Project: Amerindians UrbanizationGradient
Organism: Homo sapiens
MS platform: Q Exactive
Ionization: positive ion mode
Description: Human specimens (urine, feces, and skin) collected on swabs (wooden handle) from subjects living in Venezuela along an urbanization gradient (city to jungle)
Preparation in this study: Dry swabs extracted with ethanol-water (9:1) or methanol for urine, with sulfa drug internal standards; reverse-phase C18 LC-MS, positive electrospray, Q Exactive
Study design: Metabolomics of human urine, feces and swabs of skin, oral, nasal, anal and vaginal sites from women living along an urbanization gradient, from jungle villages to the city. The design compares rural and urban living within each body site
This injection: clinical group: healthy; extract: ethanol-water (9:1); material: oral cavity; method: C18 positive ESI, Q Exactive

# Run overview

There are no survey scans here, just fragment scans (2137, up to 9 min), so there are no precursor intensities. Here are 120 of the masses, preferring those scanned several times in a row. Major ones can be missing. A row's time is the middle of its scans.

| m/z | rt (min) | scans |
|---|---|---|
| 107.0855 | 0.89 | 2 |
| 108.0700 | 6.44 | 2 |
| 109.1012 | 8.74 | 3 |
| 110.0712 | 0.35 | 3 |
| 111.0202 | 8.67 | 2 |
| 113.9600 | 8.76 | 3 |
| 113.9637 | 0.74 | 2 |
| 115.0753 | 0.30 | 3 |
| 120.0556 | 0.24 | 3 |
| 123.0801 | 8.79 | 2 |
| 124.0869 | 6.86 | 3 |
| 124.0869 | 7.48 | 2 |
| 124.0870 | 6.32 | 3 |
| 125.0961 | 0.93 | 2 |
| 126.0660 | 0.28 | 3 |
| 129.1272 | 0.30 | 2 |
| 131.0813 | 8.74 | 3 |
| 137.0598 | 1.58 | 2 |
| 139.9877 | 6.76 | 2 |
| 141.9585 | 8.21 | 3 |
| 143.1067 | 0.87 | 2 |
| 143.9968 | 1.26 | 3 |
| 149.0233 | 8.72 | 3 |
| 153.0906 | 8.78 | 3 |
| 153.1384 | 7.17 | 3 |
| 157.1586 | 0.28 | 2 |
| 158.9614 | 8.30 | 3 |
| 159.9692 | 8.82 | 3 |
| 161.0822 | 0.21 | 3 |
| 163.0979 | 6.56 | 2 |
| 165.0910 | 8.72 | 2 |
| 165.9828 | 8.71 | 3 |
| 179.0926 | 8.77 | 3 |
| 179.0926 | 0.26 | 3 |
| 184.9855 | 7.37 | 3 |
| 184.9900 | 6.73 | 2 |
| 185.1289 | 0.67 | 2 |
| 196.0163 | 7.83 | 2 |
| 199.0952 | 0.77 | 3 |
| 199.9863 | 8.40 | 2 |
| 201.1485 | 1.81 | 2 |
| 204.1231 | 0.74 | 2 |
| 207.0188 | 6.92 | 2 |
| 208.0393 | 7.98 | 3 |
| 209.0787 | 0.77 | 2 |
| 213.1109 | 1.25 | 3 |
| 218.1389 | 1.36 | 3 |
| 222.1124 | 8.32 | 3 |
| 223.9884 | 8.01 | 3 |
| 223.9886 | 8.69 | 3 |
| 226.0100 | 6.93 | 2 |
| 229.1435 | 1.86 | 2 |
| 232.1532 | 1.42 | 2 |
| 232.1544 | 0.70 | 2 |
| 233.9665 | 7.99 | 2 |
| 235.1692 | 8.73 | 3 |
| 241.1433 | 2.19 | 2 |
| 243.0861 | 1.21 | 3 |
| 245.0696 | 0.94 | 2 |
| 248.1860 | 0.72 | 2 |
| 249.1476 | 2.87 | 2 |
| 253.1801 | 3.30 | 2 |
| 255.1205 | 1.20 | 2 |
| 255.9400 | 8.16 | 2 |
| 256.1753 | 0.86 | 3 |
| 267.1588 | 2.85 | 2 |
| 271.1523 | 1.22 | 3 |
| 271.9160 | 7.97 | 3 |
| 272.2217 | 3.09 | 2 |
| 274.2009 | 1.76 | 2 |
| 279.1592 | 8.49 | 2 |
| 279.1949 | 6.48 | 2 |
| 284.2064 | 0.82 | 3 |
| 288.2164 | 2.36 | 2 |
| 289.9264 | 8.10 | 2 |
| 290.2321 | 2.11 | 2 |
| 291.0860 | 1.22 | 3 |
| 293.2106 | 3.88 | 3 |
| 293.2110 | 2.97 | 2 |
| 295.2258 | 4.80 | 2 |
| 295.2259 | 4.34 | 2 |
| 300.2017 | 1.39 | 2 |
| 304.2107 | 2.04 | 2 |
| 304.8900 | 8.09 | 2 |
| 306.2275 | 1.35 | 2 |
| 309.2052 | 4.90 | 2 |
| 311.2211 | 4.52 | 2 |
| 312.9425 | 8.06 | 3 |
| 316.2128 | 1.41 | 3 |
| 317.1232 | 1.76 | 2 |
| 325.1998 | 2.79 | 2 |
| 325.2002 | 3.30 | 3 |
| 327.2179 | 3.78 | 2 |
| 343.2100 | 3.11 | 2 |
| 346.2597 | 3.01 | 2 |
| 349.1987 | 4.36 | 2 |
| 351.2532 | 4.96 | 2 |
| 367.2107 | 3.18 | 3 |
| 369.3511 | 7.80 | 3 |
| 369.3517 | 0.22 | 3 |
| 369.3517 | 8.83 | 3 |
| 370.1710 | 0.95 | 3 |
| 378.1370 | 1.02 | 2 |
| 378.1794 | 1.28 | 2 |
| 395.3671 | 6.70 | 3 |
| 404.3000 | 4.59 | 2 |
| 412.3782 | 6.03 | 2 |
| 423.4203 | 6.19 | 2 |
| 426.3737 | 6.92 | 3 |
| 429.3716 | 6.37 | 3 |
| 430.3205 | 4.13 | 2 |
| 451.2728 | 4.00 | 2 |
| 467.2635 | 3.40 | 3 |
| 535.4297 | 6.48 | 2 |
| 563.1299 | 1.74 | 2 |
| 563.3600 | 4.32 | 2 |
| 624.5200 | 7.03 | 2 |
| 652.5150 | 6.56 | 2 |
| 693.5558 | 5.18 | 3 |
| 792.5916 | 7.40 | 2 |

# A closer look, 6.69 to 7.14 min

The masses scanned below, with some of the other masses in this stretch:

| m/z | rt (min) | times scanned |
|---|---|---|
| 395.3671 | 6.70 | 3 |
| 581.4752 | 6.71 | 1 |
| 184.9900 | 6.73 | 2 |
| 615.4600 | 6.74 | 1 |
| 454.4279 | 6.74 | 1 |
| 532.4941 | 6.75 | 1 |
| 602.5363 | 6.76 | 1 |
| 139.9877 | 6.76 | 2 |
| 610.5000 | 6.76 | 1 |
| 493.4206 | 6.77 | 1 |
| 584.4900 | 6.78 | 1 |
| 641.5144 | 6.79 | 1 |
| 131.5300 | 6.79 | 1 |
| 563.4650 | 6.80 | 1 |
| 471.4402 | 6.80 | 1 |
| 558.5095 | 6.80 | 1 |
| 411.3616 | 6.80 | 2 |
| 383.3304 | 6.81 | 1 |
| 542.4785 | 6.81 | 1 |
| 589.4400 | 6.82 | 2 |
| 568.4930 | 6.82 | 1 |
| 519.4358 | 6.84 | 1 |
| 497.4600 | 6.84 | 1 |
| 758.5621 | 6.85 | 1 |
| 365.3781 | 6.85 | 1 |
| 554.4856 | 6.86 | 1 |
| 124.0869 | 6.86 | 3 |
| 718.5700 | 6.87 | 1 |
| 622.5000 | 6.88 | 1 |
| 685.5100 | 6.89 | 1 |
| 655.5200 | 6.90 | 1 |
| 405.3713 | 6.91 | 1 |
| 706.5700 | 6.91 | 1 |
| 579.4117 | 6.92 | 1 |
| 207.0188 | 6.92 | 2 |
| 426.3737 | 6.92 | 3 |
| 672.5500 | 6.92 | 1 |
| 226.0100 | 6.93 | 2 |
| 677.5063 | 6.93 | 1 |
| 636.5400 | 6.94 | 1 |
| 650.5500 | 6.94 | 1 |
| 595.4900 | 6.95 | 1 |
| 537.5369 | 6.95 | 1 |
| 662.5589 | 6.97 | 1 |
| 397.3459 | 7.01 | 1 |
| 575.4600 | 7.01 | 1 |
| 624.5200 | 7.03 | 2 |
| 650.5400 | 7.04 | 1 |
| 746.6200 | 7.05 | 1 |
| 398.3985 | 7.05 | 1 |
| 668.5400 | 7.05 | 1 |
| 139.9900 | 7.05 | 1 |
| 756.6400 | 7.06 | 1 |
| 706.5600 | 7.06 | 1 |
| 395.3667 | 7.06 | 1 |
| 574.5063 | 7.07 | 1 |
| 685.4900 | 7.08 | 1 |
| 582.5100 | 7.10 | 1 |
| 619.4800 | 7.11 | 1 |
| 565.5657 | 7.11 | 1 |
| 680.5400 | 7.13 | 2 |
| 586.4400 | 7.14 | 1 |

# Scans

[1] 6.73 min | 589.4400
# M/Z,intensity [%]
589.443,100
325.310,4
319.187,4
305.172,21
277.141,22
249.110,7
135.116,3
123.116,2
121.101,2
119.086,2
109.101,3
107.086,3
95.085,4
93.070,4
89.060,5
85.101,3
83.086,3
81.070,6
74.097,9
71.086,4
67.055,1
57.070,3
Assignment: By mass alone: 123.116 C9H15+, 119.086 C9H11+, 109.101 C8H13+, 107.086 C8H11+, 95.085 C7H11+, 93.070 C7H9+, 89.060 C4H9O2+, 85.101 C6H13+, 83.086 C6H11+, 81.070 C6H9+, 74.097 C4H12N+, 71.086 C5H11+, 67.055 C5H7+, 57.070 C4H9+. Commonly read as 89.060 (polyethylene glycol unit), though other structures fit.

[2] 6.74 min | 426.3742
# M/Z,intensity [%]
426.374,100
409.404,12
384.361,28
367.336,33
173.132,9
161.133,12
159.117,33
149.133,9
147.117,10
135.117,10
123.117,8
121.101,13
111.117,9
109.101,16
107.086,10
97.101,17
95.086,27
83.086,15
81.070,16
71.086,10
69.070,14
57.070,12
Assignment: Best ion formula, uncertain: C29H48NO+. Class: Steroids and steroid derivatives.
Annotated peaks: 426.374 precursor; 384.361 C27H46N+ (loss of C2H2O); 367.336 C27H43+ (loss of C2H5NO); 173.132 C13H17+; 161.133 C12H17+; 159.117 C12H15+; 149.133 C11H17+; 147.117 C11H15+; 123.117 C9H15+; 111.117 C8H15+; 109.101 C8H13+; 107.086 C8H11+; 97.101 C7H13+; 95.086 C7H11+; 83.086 C6H11+; 81.070 C6H9+; 71.086 C5H11+; 69.070 C5H9+; 57.070 C4H9+
Chance of each structure: CC(=O)NC1CCC2(C)C(=CC=C3C2CCC2(C)C3CCC2C(C)CCCC(C)C)C1 as [M+H]+ 0.07; CC(=O)NC1CC2C3CCC(C(C)CCCC(C)C)C3(C)CCC2C2(C)CCC(O)CC12O as [M+H-2H2O]+ 0.04; none of these 0.89

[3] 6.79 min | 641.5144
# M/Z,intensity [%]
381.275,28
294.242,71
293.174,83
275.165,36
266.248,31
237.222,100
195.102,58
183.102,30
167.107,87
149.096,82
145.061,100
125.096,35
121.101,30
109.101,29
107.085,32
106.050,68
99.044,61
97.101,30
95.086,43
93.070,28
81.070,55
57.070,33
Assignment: By mass alone: 149.096 C10H13O+, 145.061 C5H9N2O3+, 109.101 C8H13+, 107.085 C8H11+, 106.050 C3H8NO3+, 97.101 C7H13+, 95.086 C7H11+, 93.070 C7H9+, 81.070 C6H9+, 57.070 C4H9+.

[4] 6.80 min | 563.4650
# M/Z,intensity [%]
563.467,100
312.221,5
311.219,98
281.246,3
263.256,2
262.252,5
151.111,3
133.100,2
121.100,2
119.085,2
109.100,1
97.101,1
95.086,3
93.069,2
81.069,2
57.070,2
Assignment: Best ion formula, uncertain: C33H64NaO5+. This ion alone may not settle the call.
Annotated peaks: 563.467 precursor; 311.219 C16H32NaO4+

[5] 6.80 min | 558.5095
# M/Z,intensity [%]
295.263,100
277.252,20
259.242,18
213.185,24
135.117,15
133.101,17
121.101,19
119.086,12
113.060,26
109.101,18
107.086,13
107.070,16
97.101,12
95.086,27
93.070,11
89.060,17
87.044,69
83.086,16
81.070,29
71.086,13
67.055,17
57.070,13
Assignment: Best ion formula, uncertain: C33H68NO5+.
Annotated peaks: 295.263 C19H35O2+; 277.252 C19H33O+; 259.242 C19H31+; 213.185 C13H25O2+; 119.086 C9H11+; 113.060 C6H9O2+; 109.101 C8H13+; 107.086 C8H11+; 107.070 C4H11O3+; 97.101 C7H13+; 95.086 C7H11+; 93.070 C7H9+; 87.044 C4H7O2+; 83.086 C6H11+; 81.070 C6H9+; 71.086 C5H11+; 67.055 C5H7+; 57.070 C4H9+

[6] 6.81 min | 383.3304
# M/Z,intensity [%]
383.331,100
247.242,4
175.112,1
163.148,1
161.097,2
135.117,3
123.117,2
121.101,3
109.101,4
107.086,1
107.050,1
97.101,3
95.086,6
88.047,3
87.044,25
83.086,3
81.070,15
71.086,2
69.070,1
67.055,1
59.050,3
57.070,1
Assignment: Ion formula C27H43O+; adduct and structure open. Class: Steroids and steroid derivatives.
Annotated peaks: 383.331 precursor; 247.242 C18H31+ (loss of C9H12O); 175.112 C12H15O+; 163.148 C12H19+; 161.097 C11H13O+; 123.117 C9H15+; 109.101 C8H13+; 107.086 C8H11+; 107.050 C7H7O+; 97.101 C7H13+; 95.086 C7H11+; 83.086 C6H11+; 81.070 C6H9+; 71.086 C5H11+; 69.070 C5H9+; 67.055 C5H7+; 59.050 C3H7O+; 57.070 C4H9+
Chance of each structure for C27H42O [M+H]+: 3,5-cholestadien-7-one, CC(C)CCCC(C)C1CCC2C3C(=O)C=C4C=CCCC4(C)C3CCC12C 0.21; Cholest-4,6-Dien-3-One, CC(C)CCCC(C)C1CCC2C3C=CC4=CC(=O)CCC4(C)C3CCC12C 0.10; none of these 0.69

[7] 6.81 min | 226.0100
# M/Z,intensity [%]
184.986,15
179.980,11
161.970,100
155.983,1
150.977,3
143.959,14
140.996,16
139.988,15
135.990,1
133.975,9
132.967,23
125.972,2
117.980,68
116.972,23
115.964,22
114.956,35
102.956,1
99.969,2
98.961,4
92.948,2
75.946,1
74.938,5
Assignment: Likely inorganic or metal-containing ion.

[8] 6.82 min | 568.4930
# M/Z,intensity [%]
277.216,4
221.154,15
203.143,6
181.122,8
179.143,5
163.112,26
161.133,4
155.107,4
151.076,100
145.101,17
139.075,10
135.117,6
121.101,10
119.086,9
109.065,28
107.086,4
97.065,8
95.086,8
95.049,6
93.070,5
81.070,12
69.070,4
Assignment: Formula candidates: C34H66NO5+ 0.88. Top candidate: [M+NH4]+ of C34H62O5. Under C34H66NO5+: assigned ions: 277.216 C18H29O2+, 221.154 C14H21O2+, 203.143 C14H19O+, 181.122 C11H17O2+, 179.143 C12H19O+, 163.112 C11H15O+, 161.133 C12H17+, 155.107 C9H15O2+, 151.076 C9H11O2+, 145.101 C11H13+, 139.075 C8H11O2+, 119.086 C9H11+, 109.065 C7H9O+, 107.086 C8H11+, 97.065 C6H9O+, 95.086 C7H11+, 95.049 C6H7O+, 93.070 C7H9+, 81.070 C6H9+, 69.070 C5H9+.

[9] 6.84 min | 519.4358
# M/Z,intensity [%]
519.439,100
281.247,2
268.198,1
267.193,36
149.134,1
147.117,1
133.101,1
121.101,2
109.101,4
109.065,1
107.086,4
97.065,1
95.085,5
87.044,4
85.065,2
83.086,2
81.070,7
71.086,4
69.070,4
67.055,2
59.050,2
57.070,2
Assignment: By mass alone: 109.101 C8H13+, 107.086 C8H11+, 95.085 C7H11+, 87.044 C4H7O2+, 83.086 C6H11+, 81.070 C6H9+, 71.086 C5H11+, 69.070 C5H9+, 67.055 C5H7+, 57.070 C4H9+. Formula candidates: C28H59N2O6+ 0.13.

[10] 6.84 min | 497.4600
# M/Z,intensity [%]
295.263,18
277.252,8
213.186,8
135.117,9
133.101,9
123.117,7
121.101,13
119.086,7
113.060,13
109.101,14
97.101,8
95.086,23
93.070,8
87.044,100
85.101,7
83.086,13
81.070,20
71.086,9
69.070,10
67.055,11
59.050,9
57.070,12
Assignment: By mass alone: 123.117 C9H15+, 119.086 C9H11+, 109.101 C8H13+, 97.101 C7H13+, 95.086 C7H11+, 93.070 C7H9+, 87.044 C4H7O2+, 85.101 C6H13+, 83.086 C6H11+, 81.070 C6H9+, 71.086 C5H11+, 69.070 C5H9+, 67.055 C5H7+, 59.050 C3H7O+, 57.070 C4H9+.

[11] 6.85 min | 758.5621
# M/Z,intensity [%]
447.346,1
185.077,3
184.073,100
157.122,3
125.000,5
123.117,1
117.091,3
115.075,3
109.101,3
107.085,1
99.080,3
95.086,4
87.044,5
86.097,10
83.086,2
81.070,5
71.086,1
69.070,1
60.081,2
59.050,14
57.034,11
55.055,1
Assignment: By mass alone: 86.097 C5H12N+, 59.050 C3H7O+, 57.034 C3H5O+.

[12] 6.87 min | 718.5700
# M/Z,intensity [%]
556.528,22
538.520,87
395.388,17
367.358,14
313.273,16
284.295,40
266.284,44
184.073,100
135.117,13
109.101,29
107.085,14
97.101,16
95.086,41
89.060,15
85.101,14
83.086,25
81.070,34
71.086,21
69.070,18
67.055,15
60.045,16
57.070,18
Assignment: By mass alone: 109.101 C8H13+, 107.085 C8H11+, 97.101 C7H13+, 95.086 C7H11+, 89.060 C4H9O2+, 85.101 C6H13+, 83.086 C6H11+, 81.070 C6H9+, 71.086 C5H11+, 69.070 C5H9+, 67.055 C5H7+, 60.045 C2H6NO+, 57.070 C4H9+.

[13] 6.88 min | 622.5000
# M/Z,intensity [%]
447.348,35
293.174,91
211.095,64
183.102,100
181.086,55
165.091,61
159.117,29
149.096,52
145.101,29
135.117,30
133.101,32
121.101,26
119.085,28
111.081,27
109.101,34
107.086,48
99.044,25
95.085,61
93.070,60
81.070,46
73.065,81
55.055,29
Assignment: By mass alone: 159.117 C12H15+, 149.096 C10H13O+, 145.101 C11H13+, 119.085 C9H11+, 109.101 C8H13+, 107.086 C8H11+, 99.044 C5H7O2+, 95.085 C7H11+, 93.070 C7H9+, 81.070 C6H9+, 73.065 C4H9O+, 55.055 C4H7+.

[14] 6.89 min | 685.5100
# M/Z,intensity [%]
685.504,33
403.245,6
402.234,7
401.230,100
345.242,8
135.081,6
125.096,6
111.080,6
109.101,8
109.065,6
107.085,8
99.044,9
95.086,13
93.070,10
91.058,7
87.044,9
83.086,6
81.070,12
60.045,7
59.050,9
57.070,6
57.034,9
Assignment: By mass alone: 125.096 C8H13O+, 109.101 C8H13+, 107.085 C8H11+, 95.086 C7H11+, 93.070 C7H9+, 87.044 C4H7O2+, 83.086 C6H11+, 81.070 C6H9+, 60.045 C2H6NO+, 59.050 C3H7O+, 57.070 C4H9+, 57.034 C3H5O+. Formula candidates: C36H69N4O8+ 0.18.

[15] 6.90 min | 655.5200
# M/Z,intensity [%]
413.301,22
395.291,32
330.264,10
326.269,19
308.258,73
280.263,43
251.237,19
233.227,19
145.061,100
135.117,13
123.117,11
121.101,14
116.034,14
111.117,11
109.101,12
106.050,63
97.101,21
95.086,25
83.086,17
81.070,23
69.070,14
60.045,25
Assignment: By mass alone: 145.061 C5H9N2O3+, 123.117 C9H15+, 116.034 C4H6NO3+, 111.117 C8H15+, 109.101 C8H13+, 106.050 C3H8NO3+, 97.101 C7H13+, 95.086 C7H11+, 83.086 C6H11+, 81.070 C6H9+, 69.070 C5H9+, 60.045 C2H6NO+.

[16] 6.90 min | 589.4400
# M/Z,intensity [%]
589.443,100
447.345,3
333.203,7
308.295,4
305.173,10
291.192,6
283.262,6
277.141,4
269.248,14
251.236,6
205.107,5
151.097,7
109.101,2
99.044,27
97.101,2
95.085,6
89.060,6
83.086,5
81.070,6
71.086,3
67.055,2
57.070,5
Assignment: By mass alone: 109.101 C8H13+, 97.101 C7H13+, 95.085 C7H11+, 89.060 C4H9O2+, 83.086 C6H11+, 81.070 C6H9+, 71.086 C5H11+, 67.055 C5H7+, 57.070 C4H9+. Commonly read as 89.060 (polyethylene glycol unit), though other structures fit.

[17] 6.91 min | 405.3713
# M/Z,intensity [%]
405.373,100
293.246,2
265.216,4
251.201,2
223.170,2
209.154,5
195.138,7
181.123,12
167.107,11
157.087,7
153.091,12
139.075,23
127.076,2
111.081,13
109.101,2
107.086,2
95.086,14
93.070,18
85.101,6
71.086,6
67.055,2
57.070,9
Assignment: By mass alone: 157.087 C8H13O3+, 127.076 C7H11O2+, 111.081 C7H11O+, 109.101 C8H13+, 107.086 C8H11+, 95.086 C7H11+, 93.070 C7H9+, 85.101 C6H13+, 71.086 C5H11+, 67.055 C5H7+, 57.070 C4H9+. Formula candidates: C27H49O2+ 0.47.

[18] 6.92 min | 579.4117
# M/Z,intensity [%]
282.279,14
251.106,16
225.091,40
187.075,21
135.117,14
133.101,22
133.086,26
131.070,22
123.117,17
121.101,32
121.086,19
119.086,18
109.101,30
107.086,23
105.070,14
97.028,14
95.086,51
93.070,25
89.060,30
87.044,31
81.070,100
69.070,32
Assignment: By mass alone: 131.070 C6H11O3+, 123.117 C9H15+, 119.086 C9H11+, 109.101 C8H13+, 107.086 C8H11+, 105.070 C8H9+, 95.086 C7H11+, 93.070 C7H9+, 89.060 C4H9O2+, 87.044 C4H7O2+, 81.070 C6H9+, 69.070 C5H9+. Commonly read as 89.060 (polyethylene glycol unit), though other structures fit. Formula candidates: C30H59O10+ 0.33.

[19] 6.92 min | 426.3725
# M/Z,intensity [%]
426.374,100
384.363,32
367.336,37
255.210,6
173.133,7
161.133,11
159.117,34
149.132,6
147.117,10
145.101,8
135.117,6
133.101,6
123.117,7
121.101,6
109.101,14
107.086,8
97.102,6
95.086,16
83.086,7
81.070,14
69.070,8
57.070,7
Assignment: Best ion formula, uncertain: C29H48NO+. Class: Steroids and steroid derivatives.
Annotated peaks: 426.374 precursor; 384.363 C27H46N+ (loss of C2H2O); 367.336 C27H43+ (loss of C2H5NO); 255.210 C19H27+ (loss of C10H21NO); 173.133 C13H17+; 161.133 C12H17+; 159.117 C12H15+; 149.132 C11H17+; 147.117 C11H15+; 145.101 C11H13+; 123.117 C9H15+; 109.101 C8H13+; 107.086 C8H11+; 97.102 C7H13+; 95.086 C7H11+; 83.086 C6H11+; 81.070 C6H9+; 69.070 C5H9+; 57.070 C4H9+
Chance of each structure: CC(=O)NC1CCC2(C)C(=CC=C3C2CCC2(C)C3CCC2C(C)CCCC(C)C)C1 as [M+H]+ 0.07; CC(=O)NC1CC2C3CCC(C(C)CCCC(C)C)C3(C)CCC2C2(C)CCC(O)CC12O as [M+H-2H2O]+ 0.04; none of these 0.89

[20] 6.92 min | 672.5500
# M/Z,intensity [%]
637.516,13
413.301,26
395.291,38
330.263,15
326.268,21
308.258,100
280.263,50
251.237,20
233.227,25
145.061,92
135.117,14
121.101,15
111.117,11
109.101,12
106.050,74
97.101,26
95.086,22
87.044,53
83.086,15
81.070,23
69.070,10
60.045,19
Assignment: Tentatively CC(C)CCCCCCCCCCCC(=O)OC(CCCCCCCCCCCC(C)C)CC(=O)NCC(=O)NC(CO)C(=O)O or a related isomer (C37H70N2O7, [M+NH4]+). Class: Carboxylic acids and derivatives.
Annotated peaks: 637.516 C37H69N2O6+ (loss of H2O + NH3); 413.301 C22H41N2O5+; 330.263 C18H36NO4+; 326.268 C19H36NO3+; 308.258 C19H34NO2+; 280.263 C18H34NO+; 251.237 C17H31O+; 233.227 C17H29+; 145.061 C5H9N2O3+; 111.117 C8H15+; 109.101 C8H13+; 106.050 C3H8NO3+; 97.101 C7H13+; 95.086 C7H11+; 87.044 C4H7O2+; 83.086 C6H11+; 81.070 C6H9+; 69.070 C5H9+; 60.045 C2H6NO+
Chance of each structure for C37H70N2O7 [M+NH4]+: CC(C)CCCCCCCCCCCC(=O)OC(CCCCCCCCCCCC(C)C)CC(=O)NCC(=O)NC(CO)C(=O)O 0.20; none of these 0.80

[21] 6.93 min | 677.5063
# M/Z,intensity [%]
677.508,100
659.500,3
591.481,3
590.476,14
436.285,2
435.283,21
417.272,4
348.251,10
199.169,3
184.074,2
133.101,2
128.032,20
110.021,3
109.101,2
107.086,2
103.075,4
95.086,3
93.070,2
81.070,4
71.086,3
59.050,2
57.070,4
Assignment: Appears at about the same time as scan 20, and the two masses fit one molecule, C37H70N2O7, as [M+NH4]+ there and [M+Na]+ here. Tentatively CC(C)CCCCCCCCCCCC(=O)OC(CCCCCCCCCCCC(C)C)CC(=O)NCC(=O)NC(CO)C(=O)O or a related isomer (C37H70N2O7, [M+Na]+).
Annotated peaks: 677.508 precursor; 659.500 C37H68N2NaO6+ (loss of H2O); 435.283 C22H40N2NaO5+; 417.272 C22H38N2NaO4+; 348.251 C19H35NNaO3+; 199.169 C12H23O2+; 128.032 C3H7NNaO3+; 110.021 C3H5NNaO2+; 109.101 C8H13+; 107.086 C8H11+; 103.075 C5H11O2+; 95.086 C7H11+; 93.070 C7H9+; 81.070 C6H9+; 71.086 C5H11+; 59.050 C3H7O+; 57.070 C4H9+
Chance of each structure for C37H70N2O7 [M+Na]+: CC(C)CCCCCCCCCCCC(=O)OC(CCCCCCCCCCCC(C)C)CC(=O)NCC(=O)NC(CO)C(=O)O 0.34; NAGlySer 15:0/17:0, CCCCCCCCCCCCCCC(=O)OC(CCCCCCCC)CCCCCCCC(=O)NCC(=O)NC(CO)C(=O)O 0.08; CCCC(C)CCCCCCCCCC(CC(=O)NCC(=O)NC(CO)C(=O)O)OC(=O)CCCCCCCCCCCC(C)C 0.04; none of these 0.54

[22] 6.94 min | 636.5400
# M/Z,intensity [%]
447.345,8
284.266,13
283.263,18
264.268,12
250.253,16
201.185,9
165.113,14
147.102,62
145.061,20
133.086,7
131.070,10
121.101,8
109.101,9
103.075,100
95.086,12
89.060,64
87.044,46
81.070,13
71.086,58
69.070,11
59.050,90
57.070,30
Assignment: Formula candidates: C35H74NO8+ 0.78. Top candidate: [M+NH4]+ of C35H70O8. Under C35H74NO8+: fragment formulas: 283.263 C18H35O2+, 264.268 C18H34N+, 250.253 C17H32N+, 201.185 C12H25O2+, 165.113 C7H17O4+, 147.102 C7H15O3+, 131.070 C6H11O3+, 109.101 C8H13+, 103.075 C5H11O2+, 95.086 C7H11+, 87.044 C4H7O2+, 81.070 C6H9+, 71.086 C5H11+, 69.070 C5H9+, 59.050 C3H7O+, 57.070 C4H9+.

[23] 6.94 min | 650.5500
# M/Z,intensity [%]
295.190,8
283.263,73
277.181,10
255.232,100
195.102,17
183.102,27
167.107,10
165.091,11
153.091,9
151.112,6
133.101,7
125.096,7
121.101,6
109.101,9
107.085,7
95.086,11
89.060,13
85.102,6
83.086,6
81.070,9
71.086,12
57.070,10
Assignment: Formula candidates: C43H72NO3+ 0.81. Under C43H72NO3+: peaks explained: 283.263 C18H35O2+, 277.181 C17H25O3+, 255.232 C16H31O2+, 195.102 C11H15O3+, 183.102 C10H15O3+, 167.107 C10H15O2+, 165.091 C10H13O2+, 153.091 C9H13O2+, 151.112 C10H15O+, 125.096 C8H13O+, 109.101 C8H13+, 107.085 C8H11+, 95.086 C7H11+, 85.102 C6H13+, 83.086 C6H11+, 81.070 C6H9+, 71.086 C5H11+, 57.070 C4H9+.

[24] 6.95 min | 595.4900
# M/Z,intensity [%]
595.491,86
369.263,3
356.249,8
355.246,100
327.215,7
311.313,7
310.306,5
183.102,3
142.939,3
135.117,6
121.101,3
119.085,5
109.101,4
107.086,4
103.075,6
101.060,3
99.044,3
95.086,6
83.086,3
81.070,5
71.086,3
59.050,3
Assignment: By mass alone: 119.085 C9H11+, 95.086 C7H11+.

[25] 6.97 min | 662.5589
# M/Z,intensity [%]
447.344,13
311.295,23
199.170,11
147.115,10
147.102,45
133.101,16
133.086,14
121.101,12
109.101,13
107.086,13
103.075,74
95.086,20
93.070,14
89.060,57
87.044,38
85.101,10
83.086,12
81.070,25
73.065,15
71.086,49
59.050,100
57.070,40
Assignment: By mass alone: 109.101 C8H13+, 107.086 C8H11+, 103.075 C5H11O2+, 95.086 C7H11+, 93.070 C7H9+, 89.060 C4H9O2+, 87.044 C4H7O2+, 85.101 C6H13+, 83.086 C6H11+, 81.070 C6H9+, 73.065 C4H9O+, 71.086 C5H11+, 59.050 C3H7O+, 57.070 C4H9+. Commonly read as 89.060 (polyethylene glycol unit), though other structures fit. Formula candidates: C37H76NO8+ 0.18.

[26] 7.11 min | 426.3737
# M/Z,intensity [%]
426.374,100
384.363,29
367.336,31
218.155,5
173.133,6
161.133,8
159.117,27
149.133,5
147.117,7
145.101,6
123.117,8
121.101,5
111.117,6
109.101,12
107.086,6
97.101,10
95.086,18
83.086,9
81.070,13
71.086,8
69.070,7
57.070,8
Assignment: Best ion formula, uncertain: C29H48NO+. Class: Steroids and steroid derivatives.
Annotated peaks: 426.374 precursor; 384.363 C27H46N+ (loss of C2H2O); 367.336 C27H43+ (loss of C2H5NO); 218.155 C14H20NO+; 173.133 C13H17+; 161.133 C12H17+; 159.117 C12H15+; 149.133 C11H17+; 147.117 C11H15+; 145.101 C11H13+; 123.117 C9H15+; 111.117 C8H15+; 109.101 C8H13+; 107.086 C8H11+; 97.101 C7H13+; 95.086 C7H11+; 83.086 C6H11+; 81.070 C6H9+; 71.086 C5H11+; 69.070 C5H9+; 57.070 C4H9+
Chance of each structure: CC(=O)NC1CCC2(C)C(=CC=C3C2CCC2(C)C3CCC2C(C)CCCC(C)C)C1 as [M+H]+ 0.07; CC(=O)NC1CC2C3CCC(C(C)CCCC(C)C)C3(C)CCC2C2(C)CCC(O)CC12O as [M+H-2H2O]+ 0.04; none of these 0.89

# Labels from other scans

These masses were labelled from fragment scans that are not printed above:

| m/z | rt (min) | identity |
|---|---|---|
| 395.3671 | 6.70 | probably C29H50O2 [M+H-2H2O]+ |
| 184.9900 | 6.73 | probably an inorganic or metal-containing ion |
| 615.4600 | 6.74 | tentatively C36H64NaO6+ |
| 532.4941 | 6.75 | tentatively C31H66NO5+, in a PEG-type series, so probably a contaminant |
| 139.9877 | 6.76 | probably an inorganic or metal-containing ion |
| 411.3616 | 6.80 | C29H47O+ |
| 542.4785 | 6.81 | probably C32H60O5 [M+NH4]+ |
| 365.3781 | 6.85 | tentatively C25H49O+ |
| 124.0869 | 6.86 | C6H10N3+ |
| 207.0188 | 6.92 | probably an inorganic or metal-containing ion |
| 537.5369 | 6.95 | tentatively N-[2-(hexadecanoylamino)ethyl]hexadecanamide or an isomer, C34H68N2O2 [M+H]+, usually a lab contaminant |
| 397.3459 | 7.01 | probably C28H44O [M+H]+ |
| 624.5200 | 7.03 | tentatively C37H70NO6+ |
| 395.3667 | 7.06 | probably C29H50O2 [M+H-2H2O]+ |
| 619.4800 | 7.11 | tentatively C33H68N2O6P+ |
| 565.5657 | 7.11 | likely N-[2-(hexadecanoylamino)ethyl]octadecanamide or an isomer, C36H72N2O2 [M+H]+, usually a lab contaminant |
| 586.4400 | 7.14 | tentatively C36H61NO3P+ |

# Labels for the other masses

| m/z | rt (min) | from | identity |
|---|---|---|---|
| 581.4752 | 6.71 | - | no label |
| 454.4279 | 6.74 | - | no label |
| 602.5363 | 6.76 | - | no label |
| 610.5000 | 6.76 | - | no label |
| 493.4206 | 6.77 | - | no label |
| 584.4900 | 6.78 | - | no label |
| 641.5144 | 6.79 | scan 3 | no label |
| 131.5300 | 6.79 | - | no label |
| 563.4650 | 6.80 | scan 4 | tentatively C33H64NaO5+ |
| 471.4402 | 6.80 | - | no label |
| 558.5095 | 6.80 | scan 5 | tentatively C33H68NO5+ |
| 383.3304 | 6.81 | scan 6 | C27H43O+ |
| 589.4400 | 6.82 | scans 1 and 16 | no label |
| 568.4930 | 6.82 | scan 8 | no label |
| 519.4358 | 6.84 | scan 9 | no label |
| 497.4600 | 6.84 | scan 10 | no label |
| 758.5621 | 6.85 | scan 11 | no label |
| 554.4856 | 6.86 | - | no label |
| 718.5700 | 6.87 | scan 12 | no label |
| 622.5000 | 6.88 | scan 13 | no label |
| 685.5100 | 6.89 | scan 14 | no label |
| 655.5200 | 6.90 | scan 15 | no label |
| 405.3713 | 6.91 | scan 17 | no label |
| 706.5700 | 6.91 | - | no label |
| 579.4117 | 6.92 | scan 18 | no label |
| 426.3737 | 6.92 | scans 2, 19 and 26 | tentatively C29H48NO+ |
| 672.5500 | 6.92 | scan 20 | tentatively CC(C)CCCCCCCCCCCC(=O)OC(CCCCCCCCCCCC(C)C)CC(=O)NCC(=O)NC(CO)C(=O)O or an isomer, C37H70N2O7 [M+NH4]+ |
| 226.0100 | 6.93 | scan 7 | probably an inorganic or metal-containing ion |
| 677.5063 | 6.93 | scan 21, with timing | probably [M+Na]+ of the molecule that gives 672.5500 (C37H70N2O7) |
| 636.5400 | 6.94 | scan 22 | no label |
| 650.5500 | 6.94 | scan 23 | no label |
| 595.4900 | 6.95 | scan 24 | no label |
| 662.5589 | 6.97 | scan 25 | no label |
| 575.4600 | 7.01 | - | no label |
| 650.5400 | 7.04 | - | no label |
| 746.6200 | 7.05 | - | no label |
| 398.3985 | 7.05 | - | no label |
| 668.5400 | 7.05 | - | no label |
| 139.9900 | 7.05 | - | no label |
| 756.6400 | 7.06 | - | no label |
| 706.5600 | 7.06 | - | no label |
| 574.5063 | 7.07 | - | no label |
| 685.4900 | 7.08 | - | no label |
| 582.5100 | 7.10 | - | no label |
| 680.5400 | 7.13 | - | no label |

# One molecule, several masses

- At 6.92 min, 2 masses probably come from one molecule, tentatively CC(C)CCCCCCCCCCCC(=O)OC(CCCCCCCCCCCC(C)C)CC(=O)NCC(=O)NC(CO)C(=O)O or an isomer (C37H70N2O7): 672.5500 [M+NH4]+ and 677.5063 [M+Na]+.